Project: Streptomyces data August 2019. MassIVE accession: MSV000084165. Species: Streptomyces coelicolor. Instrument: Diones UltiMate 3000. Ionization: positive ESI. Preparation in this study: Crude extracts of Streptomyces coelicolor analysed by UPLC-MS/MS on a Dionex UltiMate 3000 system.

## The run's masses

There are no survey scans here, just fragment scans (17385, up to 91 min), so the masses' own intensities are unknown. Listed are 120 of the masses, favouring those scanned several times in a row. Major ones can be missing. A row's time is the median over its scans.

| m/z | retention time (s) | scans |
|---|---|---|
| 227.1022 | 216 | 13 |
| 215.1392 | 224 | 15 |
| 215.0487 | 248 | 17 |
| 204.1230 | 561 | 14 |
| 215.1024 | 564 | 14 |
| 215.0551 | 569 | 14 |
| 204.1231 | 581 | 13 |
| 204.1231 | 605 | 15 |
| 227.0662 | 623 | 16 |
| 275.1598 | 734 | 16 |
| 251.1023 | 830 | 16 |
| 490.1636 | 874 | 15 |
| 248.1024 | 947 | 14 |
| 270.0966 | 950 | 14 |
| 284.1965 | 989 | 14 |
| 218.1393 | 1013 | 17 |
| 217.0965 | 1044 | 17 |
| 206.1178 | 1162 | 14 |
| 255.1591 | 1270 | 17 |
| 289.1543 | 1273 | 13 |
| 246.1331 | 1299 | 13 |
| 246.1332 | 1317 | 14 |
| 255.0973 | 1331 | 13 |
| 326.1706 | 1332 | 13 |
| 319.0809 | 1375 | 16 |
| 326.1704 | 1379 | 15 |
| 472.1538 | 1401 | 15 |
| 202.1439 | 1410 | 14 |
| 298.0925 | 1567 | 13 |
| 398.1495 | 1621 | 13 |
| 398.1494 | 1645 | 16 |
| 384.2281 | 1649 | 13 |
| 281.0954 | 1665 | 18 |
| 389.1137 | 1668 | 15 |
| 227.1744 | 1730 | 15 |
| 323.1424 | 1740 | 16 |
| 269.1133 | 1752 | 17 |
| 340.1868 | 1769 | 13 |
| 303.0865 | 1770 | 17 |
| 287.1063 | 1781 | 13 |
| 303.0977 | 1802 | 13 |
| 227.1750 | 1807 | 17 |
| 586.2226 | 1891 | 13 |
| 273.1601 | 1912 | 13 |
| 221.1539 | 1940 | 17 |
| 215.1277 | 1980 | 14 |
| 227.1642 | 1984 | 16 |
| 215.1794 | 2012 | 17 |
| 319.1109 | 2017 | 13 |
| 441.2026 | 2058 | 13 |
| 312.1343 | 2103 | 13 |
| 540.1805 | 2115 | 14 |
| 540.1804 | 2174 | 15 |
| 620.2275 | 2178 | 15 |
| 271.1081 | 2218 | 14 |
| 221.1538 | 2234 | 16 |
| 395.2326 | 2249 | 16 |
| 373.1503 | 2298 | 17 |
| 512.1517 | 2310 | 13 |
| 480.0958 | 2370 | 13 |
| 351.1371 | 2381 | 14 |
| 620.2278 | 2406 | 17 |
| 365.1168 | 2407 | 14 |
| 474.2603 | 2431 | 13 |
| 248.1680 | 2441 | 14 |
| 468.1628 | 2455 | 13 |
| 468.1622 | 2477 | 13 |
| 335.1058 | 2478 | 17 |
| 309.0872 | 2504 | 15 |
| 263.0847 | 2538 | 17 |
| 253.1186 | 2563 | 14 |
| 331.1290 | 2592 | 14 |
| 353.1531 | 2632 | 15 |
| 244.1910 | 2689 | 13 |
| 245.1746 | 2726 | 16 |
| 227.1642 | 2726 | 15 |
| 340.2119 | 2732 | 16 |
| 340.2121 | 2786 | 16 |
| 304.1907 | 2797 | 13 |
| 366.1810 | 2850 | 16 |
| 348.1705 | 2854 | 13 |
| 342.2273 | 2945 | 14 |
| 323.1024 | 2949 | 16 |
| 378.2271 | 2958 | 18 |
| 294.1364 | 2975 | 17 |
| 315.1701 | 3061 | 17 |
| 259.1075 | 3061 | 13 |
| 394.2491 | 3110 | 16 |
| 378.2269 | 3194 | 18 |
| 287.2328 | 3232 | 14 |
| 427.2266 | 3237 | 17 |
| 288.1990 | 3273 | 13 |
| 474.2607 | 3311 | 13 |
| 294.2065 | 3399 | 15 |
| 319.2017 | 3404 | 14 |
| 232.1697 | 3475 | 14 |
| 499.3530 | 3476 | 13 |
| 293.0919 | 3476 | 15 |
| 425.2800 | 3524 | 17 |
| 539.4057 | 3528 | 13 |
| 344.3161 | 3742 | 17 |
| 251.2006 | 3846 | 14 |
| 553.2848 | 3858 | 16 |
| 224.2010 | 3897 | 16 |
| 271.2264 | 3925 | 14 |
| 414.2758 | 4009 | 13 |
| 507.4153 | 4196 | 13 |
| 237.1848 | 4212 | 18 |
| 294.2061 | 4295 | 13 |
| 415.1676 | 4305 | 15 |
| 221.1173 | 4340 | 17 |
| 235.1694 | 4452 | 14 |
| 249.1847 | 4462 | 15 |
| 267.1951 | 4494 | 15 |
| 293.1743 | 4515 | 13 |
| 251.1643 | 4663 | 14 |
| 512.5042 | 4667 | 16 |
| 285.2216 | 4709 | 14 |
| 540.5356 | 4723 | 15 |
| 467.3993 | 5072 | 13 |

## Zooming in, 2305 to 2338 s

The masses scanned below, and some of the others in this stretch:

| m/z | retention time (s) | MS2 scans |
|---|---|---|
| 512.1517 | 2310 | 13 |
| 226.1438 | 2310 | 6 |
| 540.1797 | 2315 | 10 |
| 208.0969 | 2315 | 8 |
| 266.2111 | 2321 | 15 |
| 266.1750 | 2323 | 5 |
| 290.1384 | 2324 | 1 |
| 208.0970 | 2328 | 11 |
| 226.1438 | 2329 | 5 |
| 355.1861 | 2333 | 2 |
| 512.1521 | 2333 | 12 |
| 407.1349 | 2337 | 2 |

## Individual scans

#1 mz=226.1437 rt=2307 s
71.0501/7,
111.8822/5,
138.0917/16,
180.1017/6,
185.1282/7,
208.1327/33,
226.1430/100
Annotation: C12H20NO3+; most likely C12H19NO3 as [M+H]+. No structure assigned.
Peak formulas, by exact mass: 71.0501 = C4H7O+ (C8H13NO2 lost); 138.0917 = C8H12NO+ (C4H8O2 lost); 180.1017 = C10H14NO2+ (C2H6O lost); 208.1327 = C12H18NO2+ (H2O lost); 226.1430 = C12H20NO3+ precursor

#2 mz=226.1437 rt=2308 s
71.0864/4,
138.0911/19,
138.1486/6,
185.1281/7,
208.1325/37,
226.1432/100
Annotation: C12H20NO3+; most likely C12H19NO3 as [M+H]+. No structure assigned.
Peak formulas, by exact mass: 71.0864 = C5H11+ (C7H9NO3 lost); 138.0911 = C8H12NO+ (C4H8O2 lost); 208.1325 = C12H18NO2+ (H2O lost); 226.1432 = C12H20NO3+ precursor

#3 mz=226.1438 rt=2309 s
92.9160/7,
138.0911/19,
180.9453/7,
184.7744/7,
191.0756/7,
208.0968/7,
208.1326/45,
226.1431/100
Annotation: C12H20NO3+; most likely C12H19NO3 as [M+H]+. No structure assigned.
Peak formulas, by exact mass: 138.0911 = C8H12NO+ (C4H8O2 lost); 208.1326 = C12H18NO2+ (H2O lost); 226.1431 = C12H20NO3+ precursor

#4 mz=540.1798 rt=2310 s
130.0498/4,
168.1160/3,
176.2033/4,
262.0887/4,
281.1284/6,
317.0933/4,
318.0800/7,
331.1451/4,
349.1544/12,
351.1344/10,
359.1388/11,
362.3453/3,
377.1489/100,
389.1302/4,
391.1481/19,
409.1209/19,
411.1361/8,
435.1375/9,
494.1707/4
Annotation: C27H30N3O7S+; most likely C27H29N3O7S as [M+H]+. No structure assigned.
Peak formulas, by exact mass: 281.1284 = C17H17N2O2+; 318.0800 = C16H16NO4S+; 377.1489 = C22H21N2O4+ (C5H9NO3S lost); 411.1361 = C22H23N2O4S+ (C5H7NO3 lost); 435.1375 = C24H23N2O4S+ (C3H7NO3 lost); 494.1707 = C26H28N3O5S+ (CH2O2 lost)

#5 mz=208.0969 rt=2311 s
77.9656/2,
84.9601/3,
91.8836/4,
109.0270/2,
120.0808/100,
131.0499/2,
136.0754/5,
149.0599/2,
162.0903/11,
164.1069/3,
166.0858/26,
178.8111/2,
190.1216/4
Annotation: Neutral formula C11H13NO3 ([M+H]+); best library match N-acetylphenylalanine, SMILES CC(=O)NC(Cc1ccccc1)C(=O)O. No standard was run, so an isomer is possible.
Peak formulas, by exact mass: 120.0808 = C8H10N+ phenylalanine immonium; 131.0499 = C9H7O+ (C2H7NO2 lost); 149.0599 = C9H9O2+ from *C(Cc1ccccc1)C(=O)O; 162.0903 = C10H12NO+ (CH2O2 lost); 166.0858 = C9H12NO2+ (C2H2O lost)

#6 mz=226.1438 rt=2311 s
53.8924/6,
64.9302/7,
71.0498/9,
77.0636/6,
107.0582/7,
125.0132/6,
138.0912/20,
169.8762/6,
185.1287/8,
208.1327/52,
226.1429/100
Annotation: C12H20NO3+; most likely C12H19NO3 as [M+H]+. No structure assigned.
Peak formulas, by exact mass: 71.0498 = C4H7O+ (C8H13NO2 lost); 138.0912 = C8H12NO+ (C4H8O2 lost); 208.1327 = C12H18NO2+ (H2O lost); 226.1429 = C12H20NO3+ precursor

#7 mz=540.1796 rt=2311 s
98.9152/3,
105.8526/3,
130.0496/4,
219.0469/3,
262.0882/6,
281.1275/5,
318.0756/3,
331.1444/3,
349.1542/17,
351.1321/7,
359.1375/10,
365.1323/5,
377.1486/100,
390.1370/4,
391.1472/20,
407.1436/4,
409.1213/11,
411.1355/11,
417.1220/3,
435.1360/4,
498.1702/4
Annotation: C27H30N3O7S+; most likely C27H29N3O7S as [M+H]+. No structure assigned.
Peak formulas, by exact mass: 262.0882 = C14H16NO2S+; 281.1275 = C17H17N2O2+; 349.1542 = C21H21N2O3+ (C6H9NO4S lost); 351.1321 = C20H19N2O4+ (C7H11NO3S lost); 359.1375 = C22H19N2O3+ (C5H11NO4S lost); 377.1486 = C22H21N2O4+ (C5H9NO3S lost); 411.1355 = C22H23N2O4S+ (C5H7NO3 lost); 498.1702 = C25H28N3O6S+ (C2H2O lost)

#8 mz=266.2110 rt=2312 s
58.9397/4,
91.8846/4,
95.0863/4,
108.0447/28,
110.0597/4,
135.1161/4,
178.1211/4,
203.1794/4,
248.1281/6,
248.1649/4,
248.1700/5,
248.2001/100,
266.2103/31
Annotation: C16H28NO2+; most likely C16H27NO2 as [M+H]+. No structure assigned.
Peak formulas, by exact mass: 108.0447 = C6H6NO+ (C10H22O lost); 110.0597 = C6H8NO+ (C10H20O lost); 178.1211 = C11H16NO+ (C5H12O lost); 248.2001 = C16H26NO+ (H2O lost); 266.2103 = C16H28NO2+ precursor

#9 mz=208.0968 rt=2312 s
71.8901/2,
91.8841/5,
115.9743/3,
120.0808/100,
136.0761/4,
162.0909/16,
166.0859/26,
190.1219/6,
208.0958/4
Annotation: The ion is C11H14NO3+.
Peak formulas, by exact mass: 120.0808 = C8H10N+ (C3H4O3 lost); 136.0761 = C8H10NO+ (C3H4O2 lost); 162.0909 = C10H12NO+ (CH2O2 lost); 166.0859 = C9H12NO2+ (C2H2O lost); 208.0958 = C11H14NO3+ precursor

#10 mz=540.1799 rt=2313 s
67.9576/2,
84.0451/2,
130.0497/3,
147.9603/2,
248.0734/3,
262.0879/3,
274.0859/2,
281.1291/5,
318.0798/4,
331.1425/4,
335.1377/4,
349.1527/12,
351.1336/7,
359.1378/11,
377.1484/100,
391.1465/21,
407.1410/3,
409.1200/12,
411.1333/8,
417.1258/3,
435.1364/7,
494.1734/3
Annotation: C27H30N3O7S+; most likely C27H29N3O7S as [M+H]+. No structure assigned.
Peak formulas, by exact mass: 331.1425 = C21H19N2O2+; 349.1527 = C21H21N2O3+ (C6H9NO4S lost); 359.1378 = C22H19N2O3+ (C5H11NO4S lost); 377.1484 = C22H21N2O4+ (C5H9NO3S lost)

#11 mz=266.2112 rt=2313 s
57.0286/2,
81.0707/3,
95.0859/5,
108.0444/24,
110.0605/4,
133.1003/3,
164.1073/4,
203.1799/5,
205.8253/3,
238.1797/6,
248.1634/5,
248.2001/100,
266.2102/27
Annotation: C16H28NO2+; most likely C16H27NO2 as [M+H]+. No structure assigned.
Peak formulas, by exact mass: 95.0859 = C7H11+ (C9H17NO2 lost); 108.0444 = C6H6NO+ (C10H22O lost); 164.1073 = C10H14NO+ (C6H14O lost); 203.1799 = C15H23+ (CH5NO2 lost); 238.1797 = C14H24NO2+ (C2H4 lost); 248.2001 = C16H26NO+ (H2O lost); 266.2102 = C16H28NO2+ precursor

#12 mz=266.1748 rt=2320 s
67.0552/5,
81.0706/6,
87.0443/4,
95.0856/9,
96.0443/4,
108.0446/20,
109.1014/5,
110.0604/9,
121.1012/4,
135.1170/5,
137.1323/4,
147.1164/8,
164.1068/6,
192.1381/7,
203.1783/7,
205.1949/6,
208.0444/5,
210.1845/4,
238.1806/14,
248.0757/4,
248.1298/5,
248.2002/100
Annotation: The ion is C15H24NO3+.

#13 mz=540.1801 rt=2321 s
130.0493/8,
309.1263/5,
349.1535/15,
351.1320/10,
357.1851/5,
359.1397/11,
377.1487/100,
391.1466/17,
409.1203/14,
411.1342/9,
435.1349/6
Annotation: Ion formula probably C27H30N3O7S+.
Peak formulas, by exact mass: 130.0493 = C5H8NO3+; 349.1535 = C21H21N2O3+ (C6H9NO4S lost); 351.1320 = C20H19N2O4+ (C7H11NO3S lost); 377.1487 = C22H21N2O4+ (C5H9NO3S lost)

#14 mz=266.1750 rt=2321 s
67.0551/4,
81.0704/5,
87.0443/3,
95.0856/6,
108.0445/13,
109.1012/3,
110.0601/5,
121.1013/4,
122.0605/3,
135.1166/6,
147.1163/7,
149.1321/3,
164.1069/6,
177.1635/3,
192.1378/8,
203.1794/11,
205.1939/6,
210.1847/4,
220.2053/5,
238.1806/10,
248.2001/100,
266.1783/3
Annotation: The ion is C15H24NO3+.

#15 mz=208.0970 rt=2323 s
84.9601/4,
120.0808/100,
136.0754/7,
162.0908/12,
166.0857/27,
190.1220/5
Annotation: Tentatively N-acetylphenylalanine, CC(=O)NC(Cc1ccccc1)C(=O)O (C11H13NO3, [M+H]+).
Peak formulas, by exact mass: 120.0808 = C8H10N+ (C3H4O3 lost); 136.0754 = C8H10NO+ (C3H4O2 lost); 162.0908 = C10H12NO+ (CH2O2 lost); 166.0857 = C9H12NO2+ (C2H2O lost)
Chance of each structure for C11H13NO3 [M+H]+: 0.61 N-acetylphenylalanine, CC(=O)NC(Cc1ccccc1)C(=O)O; 0.39 not listed

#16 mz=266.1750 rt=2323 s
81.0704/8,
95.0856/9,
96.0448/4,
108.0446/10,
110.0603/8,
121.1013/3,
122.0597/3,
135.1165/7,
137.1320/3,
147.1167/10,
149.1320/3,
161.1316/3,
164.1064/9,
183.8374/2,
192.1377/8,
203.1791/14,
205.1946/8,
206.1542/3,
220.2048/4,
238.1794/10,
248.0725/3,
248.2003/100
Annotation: The ion is C15H24NO3+.

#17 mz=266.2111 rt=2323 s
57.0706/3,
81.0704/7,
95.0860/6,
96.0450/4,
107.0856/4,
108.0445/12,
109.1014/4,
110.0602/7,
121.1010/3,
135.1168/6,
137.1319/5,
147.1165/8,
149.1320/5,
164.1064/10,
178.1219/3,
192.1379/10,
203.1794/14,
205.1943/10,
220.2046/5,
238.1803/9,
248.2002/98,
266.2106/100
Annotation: C16H28NO2+; most likely C16H27NO2 as [M+H]+. No structure assigned.
Peak formulas, by exact mass: 81.0704 = C6H9+ (C10H19NO2 lost); 95.0860 = C7H11+ (C9H17NO2 lost); 96.0450 = C5H6NO+ (C11H22O lost); 108.0445 = C6H6NO+ (C10H22O lost); 110.0602 = C6H8NO+ (C10H20O lost); 135.1168 = C10H15+ (C6H13NO2 lost); 137.1319 = C10H17+ (C6H11NO2 lost); 147.1165 = C11H15+ (C5H13NO2 lost); 149.1320 = C11H17+ (C5H11NO2 lost); 164.1064 = C10H14NO+ (C6H14O lost); 192.1379 = C12H18NO+ (C4H10O lost); 203.1794 = C15H23+ (CH5NO2 lost); 205.1943 = C15H25+ (CH3NO2 lost); 220.2046 = C15H26N+ (CH2O2 lost); 238.1803 = C14H24NO2+ (C2H4 lost); 248.2002 = C16H26NO+ (H2O lost); 266.2106 = C16H28NO2+ precursor

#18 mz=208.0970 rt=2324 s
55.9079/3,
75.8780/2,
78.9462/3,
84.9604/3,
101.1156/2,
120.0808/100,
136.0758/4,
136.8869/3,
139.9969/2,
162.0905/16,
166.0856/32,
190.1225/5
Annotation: Tentatively N-acetylphenylalanine, CC(=O)NC(Cc1ccccc1)C(=O)O (C11H13NO3, [M+H]+). Class: Carboxylic acids and derivatives.
Peak formulas, by exact mass: 120.0808 = C8H10N+ (C3H4O3 lost); 162.0905 = C10H12NO+ (CH2O2 lost); 166.0856 = C9H12NO2+ (C2H2O lost)
Chance of each structure for C11H13NO3 [M+H]+: 0.61 N-acetylphenylalanine, CC(=O)NC(Cc1ccccc1)C(=O)O; 0.39 not listed

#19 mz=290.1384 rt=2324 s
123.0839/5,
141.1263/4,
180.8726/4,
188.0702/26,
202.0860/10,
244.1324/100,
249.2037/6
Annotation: C16H20NO4+; most likely C16H19NO4 as [M+H]+. No structure assigned.
Peak formulas, by exact mass: 188.0702 = C11H10NO2+ (C5H10O2 lost); 202.0860 = C12H12NO2+ (C4H8O2 lost); 244.1324 = C15H18NO2+ (CH2O2 lost)
Chance of each structure for C16H19NO4 [M+H]+: 0.13 CC(C)CC(C(=O)O)N1C(=O)CC(c2ccccc2)C1=O; 0.03 CCC(C)C(C(=O)O)N1C(=O)c2c(C)ccc(C)c2C1=O; 0.84 not listed

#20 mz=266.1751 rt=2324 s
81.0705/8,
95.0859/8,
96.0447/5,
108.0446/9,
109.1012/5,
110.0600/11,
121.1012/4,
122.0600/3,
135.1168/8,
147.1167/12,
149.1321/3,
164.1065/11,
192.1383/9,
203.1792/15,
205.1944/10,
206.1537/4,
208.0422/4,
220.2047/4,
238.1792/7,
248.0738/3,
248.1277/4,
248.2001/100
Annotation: The ion is C15H24NO3+.

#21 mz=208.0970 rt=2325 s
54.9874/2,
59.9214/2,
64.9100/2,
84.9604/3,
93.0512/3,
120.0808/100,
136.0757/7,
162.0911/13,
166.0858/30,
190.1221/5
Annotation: Tentatively N-acetylphenylalanine, CC(=O)NC(Cc1ccccc1)C(=O)O (C11H13NO3, [M+H]+). Class: Carboxylic acids and derivatives.
Peak formulas, by exact mass: 120.0808 = C8H10N+ (C3H4O3 lost); 136.0757 = C8H10NO+ (C3H4O2 lost); 162.0911 = C10H12NO+ (CH2O2 lost); 166.0858 = C9H12NO2+ (C2H2O lost)
Chance of each structure for C11H13NO3 [M+H]+: 0.61 N-acetylphenylalanine, CC(=O)NC(Cc1ccccc1)C(=O)O; 0.39 not listed

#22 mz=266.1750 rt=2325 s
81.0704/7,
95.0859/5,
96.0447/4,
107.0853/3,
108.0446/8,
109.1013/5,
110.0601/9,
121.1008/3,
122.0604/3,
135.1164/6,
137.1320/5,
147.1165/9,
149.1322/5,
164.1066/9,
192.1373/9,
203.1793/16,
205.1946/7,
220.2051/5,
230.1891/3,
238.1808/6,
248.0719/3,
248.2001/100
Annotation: Ion formula probably C15H24NO3+.

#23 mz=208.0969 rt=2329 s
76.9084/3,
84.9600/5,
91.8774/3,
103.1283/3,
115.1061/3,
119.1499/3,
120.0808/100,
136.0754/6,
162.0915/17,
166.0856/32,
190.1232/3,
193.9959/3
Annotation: Tentatively N-acetylphenylalanine, CC(=O)NC(Cc1ccccc1)C(=O)O (C11H13NO3, [M+H]+).
Peak formulas, by exact mass: 120.0808 = C8H10N+ (C3H4O3 lost); 136.0754 = C8H10NO+ (C3H4O2 lost); 162.0915 = C10H12NO+ (CH2O2 lost); 166.0856 = C9H12NO2+ (C2H2O lost)
Chance of each structure for C11H13NO3 [M+H]+: 0.61 N-acetylphenylalanine, CC(=O)NC(Cc1ccccc1)C(=O)O; 0.39 not listed

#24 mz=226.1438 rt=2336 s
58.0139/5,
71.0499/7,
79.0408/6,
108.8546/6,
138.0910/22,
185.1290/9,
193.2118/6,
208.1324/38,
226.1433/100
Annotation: C12H20NO3+; most likely C12H19NO3 as [M+H]+. No structure assigned.
Peak formulas, by exact mass: 71.0499 = C4H7O+ (C8H13NO2 lost); 138.0910 = C8H12NO+ (C4H8O2 lost); 208.1324 = C12H18NO2+ (H2O lost); 226.1433 = C12H20NO3+ precursor

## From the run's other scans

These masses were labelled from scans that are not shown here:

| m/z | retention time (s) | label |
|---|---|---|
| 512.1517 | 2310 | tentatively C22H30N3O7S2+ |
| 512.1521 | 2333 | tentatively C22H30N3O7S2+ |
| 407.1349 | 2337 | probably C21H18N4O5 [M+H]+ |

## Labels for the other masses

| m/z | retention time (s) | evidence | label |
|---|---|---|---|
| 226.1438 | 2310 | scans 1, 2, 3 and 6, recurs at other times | probably C12H19NO3 [M+H]+ (perhaps background, or a peak's tail) |
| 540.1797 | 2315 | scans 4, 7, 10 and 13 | probably C27H29N3O7S [M+H]+ |
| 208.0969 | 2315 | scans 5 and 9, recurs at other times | putatively N-acetylphenylalanine, C11H13NO3 [M+H]+ (perhaps background, or a peak's tail) |
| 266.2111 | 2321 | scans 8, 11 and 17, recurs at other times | probably C16H27NO2 [M+H]+ (perhaps background, or a peak's tail) |
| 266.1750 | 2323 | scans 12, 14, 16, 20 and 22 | probably C15H24NO3+ |
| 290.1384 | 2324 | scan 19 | probably C16H19NO4 [M+H]+ |
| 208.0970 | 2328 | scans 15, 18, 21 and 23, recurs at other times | tentatively N-acetylphenylalanine, C11H13NO3 [M+H]+ (perhaps background, or a peak's tail) |
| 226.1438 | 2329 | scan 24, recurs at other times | probably C12H19NO3 [M+H]+ (perhaps background, or a peak's tail) |
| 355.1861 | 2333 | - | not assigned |